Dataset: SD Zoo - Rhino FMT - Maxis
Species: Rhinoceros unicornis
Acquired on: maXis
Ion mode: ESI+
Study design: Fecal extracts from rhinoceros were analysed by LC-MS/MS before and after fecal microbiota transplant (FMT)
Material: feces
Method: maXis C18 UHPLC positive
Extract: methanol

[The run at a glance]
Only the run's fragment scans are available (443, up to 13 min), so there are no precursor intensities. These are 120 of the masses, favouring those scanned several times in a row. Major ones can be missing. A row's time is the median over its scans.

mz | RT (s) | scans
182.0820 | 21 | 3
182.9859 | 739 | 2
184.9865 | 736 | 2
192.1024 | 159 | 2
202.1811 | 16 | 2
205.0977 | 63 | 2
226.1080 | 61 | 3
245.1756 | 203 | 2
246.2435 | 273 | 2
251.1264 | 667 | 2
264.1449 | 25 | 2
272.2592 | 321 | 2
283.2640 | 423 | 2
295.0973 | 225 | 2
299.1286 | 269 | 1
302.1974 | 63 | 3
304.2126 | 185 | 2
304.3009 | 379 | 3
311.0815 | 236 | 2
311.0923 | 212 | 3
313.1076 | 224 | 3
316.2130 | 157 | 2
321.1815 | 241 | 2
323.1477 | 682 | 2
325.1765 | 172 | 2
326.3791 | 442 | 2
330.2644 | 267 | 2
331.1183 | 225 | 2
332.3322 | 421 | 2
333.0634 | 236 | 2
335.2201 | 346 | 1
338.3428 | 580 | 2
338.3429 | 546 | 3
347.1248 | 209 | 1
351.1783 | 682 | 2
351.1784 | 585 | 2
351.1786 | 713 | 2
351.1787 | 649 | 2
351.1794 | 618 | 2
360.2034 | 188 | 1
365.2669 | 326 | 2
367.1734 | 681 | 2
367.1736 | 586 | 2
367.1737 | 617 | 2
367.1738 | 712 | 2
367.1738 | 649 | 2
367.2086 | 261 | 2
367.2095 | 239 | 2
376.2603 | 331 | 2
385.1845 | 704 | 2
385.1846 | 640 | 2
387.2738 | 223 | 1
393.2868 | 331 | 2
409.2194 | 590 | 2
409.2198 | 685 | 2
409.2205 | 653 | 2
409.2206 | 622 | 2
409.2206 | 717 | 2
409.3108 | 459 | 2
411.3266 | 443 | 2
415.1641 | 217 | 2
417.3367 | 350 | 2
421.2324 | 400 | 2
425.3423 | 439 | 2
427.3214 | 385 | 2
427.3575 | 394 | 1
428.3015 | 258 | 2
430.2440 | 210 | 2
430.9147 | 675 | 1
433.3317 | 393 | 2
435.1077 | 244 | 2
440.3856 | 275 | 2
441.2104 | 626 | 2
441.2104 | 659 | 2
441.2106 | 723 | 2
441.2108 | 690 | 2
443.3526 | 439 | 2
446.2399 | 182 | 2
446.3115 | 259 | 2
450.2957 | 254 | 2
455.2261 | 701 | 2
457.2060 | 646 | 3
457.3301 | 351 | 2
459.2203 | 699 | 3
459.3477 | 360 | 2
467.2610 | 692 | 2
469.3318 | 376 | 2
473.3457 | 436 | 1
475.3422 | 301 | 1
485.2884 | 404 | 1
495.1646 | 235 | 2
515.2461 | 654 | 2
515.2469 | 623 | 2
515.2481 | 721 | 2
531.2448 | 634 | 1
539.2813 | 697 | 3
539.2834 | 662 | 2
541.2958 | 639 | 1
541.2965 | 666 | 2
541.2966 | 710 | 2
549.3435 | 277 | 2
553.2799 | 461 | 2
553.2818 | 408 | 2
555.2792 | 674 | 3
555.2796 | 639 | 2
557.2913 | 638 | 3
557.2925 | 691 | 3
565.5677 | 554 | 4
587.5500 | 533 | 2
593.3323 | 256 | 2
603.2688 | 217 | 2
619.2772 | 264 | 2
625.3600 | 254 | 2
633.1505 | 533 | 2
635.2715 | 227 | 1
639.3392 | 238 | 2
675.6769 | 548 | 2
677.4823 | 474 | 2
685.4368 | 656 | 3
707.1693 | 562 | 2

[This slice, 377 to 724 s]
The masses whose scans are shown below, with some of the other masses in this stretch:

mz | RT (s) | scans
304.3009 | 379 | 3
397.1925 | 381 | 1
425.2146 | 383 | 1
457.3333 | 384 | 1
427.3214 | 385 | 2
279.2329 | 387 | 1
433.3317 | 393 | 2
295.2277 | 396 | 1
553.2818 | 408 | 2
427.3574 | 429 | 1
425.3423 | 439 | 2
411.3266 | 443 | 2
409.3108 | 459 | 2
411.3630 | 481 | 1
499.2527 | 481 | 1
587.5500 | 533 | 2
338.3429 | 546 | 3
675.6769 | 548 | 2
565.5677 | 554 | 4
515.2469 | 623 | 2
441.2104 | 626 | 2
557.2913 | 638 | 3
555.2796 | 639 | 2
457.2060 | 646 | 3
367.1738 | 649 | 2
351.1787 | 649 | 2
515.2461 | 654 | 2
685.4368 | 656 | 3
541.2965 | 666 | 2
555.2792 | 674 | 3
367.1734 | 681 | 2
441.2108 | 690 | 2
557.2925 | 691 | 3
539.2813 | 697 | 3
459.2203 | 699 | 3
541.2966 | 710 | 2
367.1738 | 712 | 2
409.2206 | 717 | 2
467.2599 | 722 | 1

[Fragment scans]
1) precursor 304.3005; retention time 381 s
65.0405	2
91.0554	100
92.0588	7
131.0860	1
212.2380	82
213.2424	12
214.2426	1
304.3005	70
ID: Likely Benzododecinium, CCCCCCCCCCCC[N+](C)(C)Cc1ccccc1 or a close isomer (C21H38N, [M]+). Likely class: Benzene and substituted derivatives. This scan alone may not settle the call.
Peak assignments: 91.0554 C7H7+; 212.2380 C14H30N+ (C7H8 lost); 304.3005 C21H38N+ precursor

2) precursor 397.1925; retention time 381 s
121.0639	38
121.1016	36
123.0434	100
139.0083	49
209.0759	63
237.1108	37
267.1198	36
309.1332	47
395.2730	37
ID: Ion formula probably C17H30N2NaO7+. This scan alone may not settle the call.
Chance of each structure for C17H30N2O7 [M+Na]+: trospectomycin, CCCCC1CC(=O)C2(O)OC3C(NC)C(O)C(NC)C(O)C3OC2O1 (0.32); something else (0.68)

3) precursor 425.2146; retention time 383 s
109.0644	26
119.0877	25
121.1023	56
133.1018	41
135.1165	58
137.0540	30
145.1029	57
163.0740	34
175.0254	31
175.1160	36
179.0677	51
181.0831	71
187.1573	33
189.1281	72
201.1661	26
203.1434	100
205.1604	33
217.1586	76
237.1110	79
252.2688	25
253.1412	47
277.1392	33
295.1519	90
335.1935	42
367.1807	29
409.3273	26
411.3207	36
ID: Ion formula probably C20H34NaO8+. This scan alone may not settle the call.
Peak assignments: 119.0877 C9H11+; 121.1023 C9H13+; 133.1018 C10H13+; 145.1029 C11H13+; 163.0740 C8H12NaO2+; 175.0254 C6H7O6+; 179.0677 C8H12NaO3+; 181.0831 C8H14NaO3+; 201.1661 C15H21+; 205.1604 C14H21O+; 253.1412 C12H22NaO4+; 295.1519 C14H24NaO5+

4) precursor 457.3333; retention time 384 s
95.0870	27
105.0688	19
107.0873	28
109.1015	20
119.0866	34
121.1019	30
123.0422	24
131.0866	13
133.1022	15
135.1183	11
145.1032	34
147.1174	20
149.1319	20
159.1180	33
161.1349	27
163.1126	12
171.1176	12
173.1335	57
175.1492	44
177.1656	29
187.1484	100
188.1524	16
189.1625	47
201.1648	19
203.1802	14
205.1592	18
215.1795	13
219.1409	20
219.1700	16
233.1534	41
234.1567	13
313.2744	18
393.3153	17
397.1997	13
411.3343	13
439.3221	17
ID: C29H45O4+; most likely C29H44O4 as [M+H]+. No structure assigned.
Peak assignments: 95.0870 C7H11+; 105.0688 C8H9+; 107.0873 C8H11+; 109.1015 C8H13+; 119.0866 C9H11+; 121.1019 C9H13+; 131.0866 C10H11+; 133.1022 C10H13+; 135.1183 C10H15+; 145.1032 C11H13+; 147.1174 C11H15+; 149.1319 C11H17+; 159.1180 C12H15+; 161.1349 C12H17+; 163.1126 C11H15O+; 171.1176 C13H15+; 173.1335 C13H17+; 175.1492 C13H19+; 177.1656 C13H21+; 187.1484 C14H19+; 201.1648 C15H21+; 203.1802 C15H23+; 205.1592 C14H21O+; 215.1795 C16H23+; 219.1409 C14H19O2+; 233.1534 C15H21O2+; 313.2744 C19H37O3+; 393.3153 C28H41O+ (CH2O2 + H2O lost); 439.3221 C29H43O3+ (H2O lost)
Chance of each structure for C29H44O4 [M+H]+: 30-Norhederagenin, C=C1CCC2(C(=O)O)CCC3(C)C(=CCC4C5(C)CCC(O)C(C)(CO)C5CCC43C)C2C1 (0.18); something else (0.82)

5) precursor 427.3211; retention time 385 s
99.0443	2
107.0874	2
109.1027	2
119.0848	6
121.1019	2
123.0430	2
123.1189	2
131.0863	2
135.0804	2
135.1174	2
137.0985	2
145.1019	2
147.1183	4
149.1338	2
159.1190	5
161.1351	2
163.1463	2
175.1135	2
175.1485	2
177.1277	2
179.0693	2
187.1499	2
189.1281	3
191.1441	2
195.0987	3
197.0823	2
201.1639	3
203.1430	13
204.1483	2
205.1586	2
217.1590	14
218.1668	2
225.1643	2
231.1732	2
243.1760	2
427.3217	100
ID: C28H43O3+; most likely C28H42O3 as [M+H]+. No structure assigned.
Peak assignments: 99.0443 C5H7O2+; 107.0874 C8H11+; 109.1027 C8H13+; 119.0848 C9H11+; 121.1019 C9H13+; 123.1189 C9H15+; 131.0863 C10H11+; 135.0804 C9H11O+; 135.1174 C10H15+; 137.0985 C9H13O+; 145.1019 C11H13+; 147.1183 C11H15+; 149.1338 C11H17+; 159.1190 C12H15+; 161.1351 C12H17+; 175.1135 C12H15O+; 175.1485 C13H19+; 177.1277 C12H17O+; 187.1499 C14H19+; 189.1281 C13H17O+; 191.1441 C13H19O+; 201.1639 C15H21+; 203.1430 C14H19O+; 205.1586 C14H21O+; 217.1590 C15H21O+; 225.1643 C17H21+; 243.1760 C17H23O+; 427.3217 C28H43O3+ precursor

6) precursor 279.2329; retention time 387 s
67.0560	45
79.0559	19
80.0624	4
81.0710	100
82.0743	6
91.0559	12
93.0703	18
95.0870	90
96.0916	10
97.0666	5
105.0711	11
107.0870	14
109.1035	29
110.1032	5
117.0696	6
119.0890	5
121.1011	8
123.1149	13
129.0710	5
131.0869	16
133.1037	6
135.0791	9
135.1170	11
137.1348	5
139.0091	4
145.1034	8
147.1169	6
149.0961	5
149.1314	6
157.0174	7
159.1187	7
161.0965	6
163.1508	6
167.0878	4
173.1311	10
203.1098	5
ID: Probably FA 18:3, C18H30O2, as [M+H]+.
Peak assignments: 67.0560 C5H7+; 79.0559 C6H7+; 81.0710 C6H9+; 91.0559 C7H7+; 93.0703 C7H9+; 95.0870 C7H11+; 97.0666 C6H9O+; 105.0711 C8H9+; 107.0870 C8H11+; 109.1035 C8H13+; 117.0696 C9H9+; 121.1011 C9H13+; 129.0710 C10H9+; 131.0869 C10H11+; 133.1037 C10H13+; 135.1170 C10H15+; 137.1348 C10H17+; 145.1034 C11H13+; 147.1169 C11H15+; 149.0961 C10H13O+; 163.1508 C12H19+

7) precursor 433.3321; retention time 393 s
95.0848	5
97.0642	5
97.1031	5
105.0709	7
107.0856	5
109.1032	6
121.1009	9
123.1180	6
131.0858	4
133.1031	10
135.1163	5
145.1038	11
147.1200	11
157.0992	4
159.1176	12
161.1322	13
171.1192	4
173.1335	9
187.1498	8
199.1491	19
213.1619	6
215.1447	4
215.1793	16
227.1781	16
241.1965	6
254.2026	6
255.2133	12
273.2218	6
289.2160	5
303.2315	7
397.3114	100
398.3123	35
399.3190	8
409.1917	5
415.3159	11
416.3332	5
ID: Likely trihydroxycholestanoic acid, CC(CCCC(C)C1CCC2C3C(O)CC4CC(O)CCC4(C)C3CC(O)C12C)C(=O)O or a close isomer (C27H46O5, [M+H-H2O]+). Likely class: Steroids and steroid derivatives.
Peak assignments: 95.0848 C7H11+; 97.0642 C6H9O+; 97.1031 C7H13+; 105.0709 C8H9+; 107.0856 C8H11+; 109.1032 C8H13+; 121.1009 C9H13+; 123.1180 C9H15+; 131.0858 C10H11+; 133.1031 C10H13+; 135.1163 C10H15+; 145.1038 C11H13+; 159.1176 C12H15+; 161.1322 C12H17+; 171.1192 C13H15+; 173.1335 C13H17+; 187.1498 C14H19+; 199.1491 C15H19+; 215.1447 C15H19O+; 215.1793 C16H23+; 241.1965 C18H25+; 255.2133 C19H27+; 273.2218 C19H29O+; 289.2160 C19H29O2+; 303.2315 C20H31O2+; 397.3114 C27H41O2+ (2 H2O lost)
Chance of each structure: trihydroxycholestanoic acid, CC(CCCC(C)C1CCC2C3C(O)CC4CC(O)CCC4(C)C3CC(O)C12C)C(=O)O as [M+H-H2O]+ (0.13); 3beta,7alpha-Dihydroxy-5-cholestenoate, CC(CCCC(C)C1CCC2C3C(O)C=C4CC(O)CCC4(C)C3CCC12C)C(=O)O as [M+H]+ (0.04); 3beta,4beta-dihydroxycholest-5-en-26-oate, CC(CCCC(C)C1CCC2C3CC=C4C(O)C(O)CCC4(C)C3CCC12C)C(=O)O as [M+H]+ (0.04); something else (0.79)

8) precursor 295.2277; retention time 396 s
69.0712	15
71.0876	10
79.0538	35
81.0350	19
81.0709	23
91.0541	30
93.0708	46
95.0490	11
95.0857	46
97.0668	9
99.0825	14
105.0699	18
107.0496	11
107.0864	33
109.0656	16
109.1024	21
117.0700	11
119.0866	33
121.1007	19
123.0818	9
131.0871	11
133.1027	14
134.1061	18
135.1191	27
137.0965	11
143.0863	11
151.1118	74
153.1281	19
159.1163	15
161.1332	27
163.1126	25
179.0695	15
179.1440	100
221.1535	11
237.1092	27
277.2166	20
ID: C18H31O3+; most likely C18H30O3 as [M+H]+. No structure assigned.
Peak assignments: 69.0712 C5H9+; 71.0876 C5H11+; 79.0538 C6H7+; 81.0350 C5H5O+; 81.0709 C6H9+; 91.0541 C7H7+; 93.0708 C7H9+; 95.0490 C6H7O+; 95.0857 C7H11+; 97.0668 C6H9O+; 99.0825 C6H11O+; 105.0699 C8H9+; 107.0496 C7H7O+; 107.0864 C8H11+; 109.0656 C7H9O+; 109.1024 C8H13+; 117.0700 C9H9+; 119.0866 C9H11+; 121.1007 C9H13+; 123.0818 C8H11O+; 131.0871 C10H11+; 133.1027 C10H13+; 135.1191 C10H15+; 137.0965 C9H13O+; 143.0863 C11H11+; 151.1118 C10H15O+; 153.1281 C10H17O+; 159.1163 C12H15+; 161.1332 C12H17+; 163.1126 C11H15O+; 179.1440 C12H19O+; 221.1535 C14H21O2+ (C4H10O lost); 277.2166 C18H29O2+ (H2O lost)

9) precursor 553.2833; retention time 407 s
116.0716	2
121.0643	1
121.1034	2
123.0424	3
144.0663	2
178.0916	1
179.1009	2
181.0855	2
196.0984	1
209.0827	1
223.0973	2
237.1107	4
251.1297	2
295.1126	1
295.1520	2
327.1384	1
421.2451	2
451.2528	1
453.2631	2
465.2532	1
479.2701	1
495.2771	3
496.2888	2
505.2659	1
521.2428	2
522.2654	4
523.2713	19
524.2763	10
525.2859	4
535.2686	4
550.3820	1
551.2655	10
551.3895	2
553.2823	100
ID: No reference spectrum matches. No confident formula. Neutral losses: CH2O to 523.2713. Low-mass fragments fit 121.1034 C9H13+, 116.0716 C5H10NO2+.

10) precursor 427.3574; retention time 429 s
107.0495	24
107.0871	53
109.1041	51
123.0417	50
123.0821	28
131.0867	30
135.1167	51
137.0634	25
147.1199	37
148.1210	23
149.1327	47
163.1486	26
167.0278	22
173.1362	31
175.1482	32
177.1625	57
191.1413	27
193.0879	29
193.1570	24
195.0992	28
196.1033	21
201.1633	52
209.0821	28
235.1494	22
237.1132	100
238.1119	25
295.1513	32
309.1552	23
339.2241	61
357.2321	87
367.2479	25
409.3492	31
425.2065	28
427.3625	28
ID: Ion formula probably C29H47O2+. Much of the strong signal is not assigned to this ion.

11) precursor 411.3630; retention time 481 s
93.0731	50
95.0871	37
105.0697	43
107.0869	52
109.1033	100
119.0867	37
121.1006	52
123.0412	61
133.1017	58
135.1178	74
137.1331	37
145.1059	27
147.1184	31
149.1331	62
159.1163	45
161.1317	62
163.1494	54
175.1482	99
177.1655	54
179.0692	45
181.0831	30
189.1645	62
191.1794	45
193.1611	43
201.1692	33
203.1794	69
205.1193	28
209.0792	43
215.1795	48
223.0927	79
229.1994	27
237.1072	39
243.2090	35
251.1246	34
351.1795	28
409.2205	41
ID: Ion formula probably C29H47O+.
Peak assignments: 95.0871 C7H11+; 105.0697 C8H9+; 107.0869 C8H11+; 109.1033 C8H13+; 119.0867 C9H11+; 121.1006 C9H13+; 133.1017 C10H13+; 135.1178 C10H15+; 137.1331 C10H17+; 147.1184 C11H15+; 149.1331 C11H17+; 159.1163 C12H15+; 163.1494 C12H19+; 175.1482 C13H19+; 177.1655 C13H21+; 189.1645 C14H21+; 191.1794 C14H23+; 193.1611 C13H21O+; 203.1794 C15H23+; 215.1795 C16H23+; 229.1994 C17H25+

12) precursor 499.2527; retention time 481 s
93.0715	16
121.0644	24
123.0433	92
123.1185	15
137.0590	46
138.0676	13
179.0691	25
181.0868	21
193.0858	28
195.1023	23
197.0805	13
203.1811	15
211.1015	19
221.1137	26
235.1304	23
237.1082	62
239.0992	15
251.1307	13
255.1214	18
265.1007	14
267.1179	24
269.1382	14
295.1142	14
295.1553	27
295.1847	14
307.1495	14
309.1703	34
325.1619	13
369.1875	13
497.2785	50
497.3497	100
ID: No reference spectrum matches. No confident formula. Low-mass fragments fit 123.1185 C9H15+, 93.0715 C7H9+.

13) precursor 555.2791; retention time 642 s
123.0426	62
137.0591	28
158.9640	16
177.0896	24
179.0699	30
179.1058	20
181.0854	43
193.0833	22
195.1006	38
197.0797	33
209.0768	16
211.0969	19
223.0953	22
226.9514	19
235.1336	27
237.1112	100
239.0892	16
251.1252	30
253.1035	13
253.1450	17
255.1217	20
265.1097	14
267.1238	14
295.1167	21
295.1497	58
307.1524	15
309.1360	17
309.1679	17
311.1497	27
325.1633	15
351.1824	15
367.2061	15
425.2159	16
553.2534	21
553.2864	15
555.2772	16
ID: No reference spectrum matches. Tentative formulas, best first: C26H44NaO11+ 0.10.

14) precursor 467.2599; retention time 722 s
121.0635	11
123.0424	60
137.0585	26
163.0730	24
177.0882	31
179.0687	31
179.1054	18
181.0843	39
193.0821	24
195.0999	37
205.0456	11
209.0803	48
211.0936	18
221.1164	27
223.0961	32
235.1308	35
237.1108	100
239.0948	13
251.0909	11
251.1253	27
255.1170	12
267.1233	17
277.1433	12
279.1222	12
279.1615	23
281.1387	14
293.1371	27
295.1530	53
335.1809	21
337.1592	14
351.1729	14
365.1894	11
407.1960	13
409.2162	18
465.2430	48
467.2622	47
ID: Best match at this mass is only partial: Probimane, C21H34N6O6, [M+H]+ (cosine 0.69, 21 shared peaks). No confident formula.

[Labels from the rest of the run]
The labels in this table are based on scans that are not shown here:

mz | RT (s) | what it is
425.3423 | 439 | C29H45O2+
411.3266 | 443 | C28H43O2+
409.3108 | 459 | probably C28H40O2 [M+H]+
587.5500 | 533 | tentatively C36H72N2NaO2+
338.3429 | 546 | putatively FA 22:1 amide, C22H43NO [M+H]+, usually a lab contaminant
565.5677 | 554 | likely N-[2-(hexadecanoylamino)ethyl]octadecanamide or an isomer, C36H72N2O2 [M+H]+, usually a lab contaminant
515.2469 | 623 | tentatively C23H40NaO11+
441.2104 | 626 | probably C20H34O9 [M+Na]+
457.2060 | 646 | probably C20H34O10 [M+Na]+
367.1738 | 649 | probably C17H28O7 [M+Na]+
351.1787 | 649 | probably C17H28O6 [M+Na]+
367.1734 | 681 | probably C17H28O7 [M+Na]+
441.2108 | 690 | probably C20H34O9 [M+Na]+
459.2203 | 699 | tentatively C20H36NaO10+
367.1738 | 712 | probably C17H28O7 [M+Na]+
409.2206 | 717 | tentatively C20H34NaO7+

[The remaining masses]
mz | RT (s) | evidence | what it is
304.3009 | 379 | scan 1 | likely Benzododecinium or an isomer, C21H38N [M]+, usually a lab contaminant
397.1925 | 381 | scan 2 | tentatively C17H30N2NaO7+
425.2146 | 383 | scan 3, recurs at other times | tentatively C20H34NaO8+ (perhaps background, or a peak's tail)
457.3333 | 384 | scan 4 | probably C29H44O4 [M+H]+
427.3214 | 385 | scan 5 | probably C28H42O3 [M+H]+
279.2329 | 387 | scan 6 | likely FA 18:3, C18H30O2 [M+H]+
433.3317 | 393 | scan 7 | likely trihydroxycholestanoic acid or an isomer, C27H46O5 [M+H-H2O]+
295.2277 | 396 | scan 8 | probably C18H30O3 [M+H]+
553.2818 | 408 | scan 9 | no label
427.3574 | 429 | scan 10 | tentatively C29H47O2+ (the spectrum may be mixed)
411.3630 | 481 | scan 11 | tentatively C29H47O+
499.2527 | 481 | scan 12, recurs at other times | no label (perhaps background, or a peak's tail)
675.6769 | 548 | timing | probably [2M+H]+ of the molecule that gives 338.3429 (putatively FA 22:1 amide), usually a lab contaminant
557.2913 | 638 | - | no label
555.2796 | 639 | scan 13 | no label
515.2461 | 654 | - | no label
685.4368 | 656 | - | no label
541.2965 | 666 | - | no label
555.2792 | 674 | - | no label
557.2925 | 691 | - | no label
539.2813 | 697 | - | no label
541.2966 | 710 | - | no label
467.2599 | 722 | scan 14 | no label

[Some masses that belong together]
- At 546 s, 2 masses probably come from one molecule, putatively FA 22:1 amide (C22H43NO), usually a lab contaminant: 338.3429 [M+H]+ and 675.6769 [2M+H]+.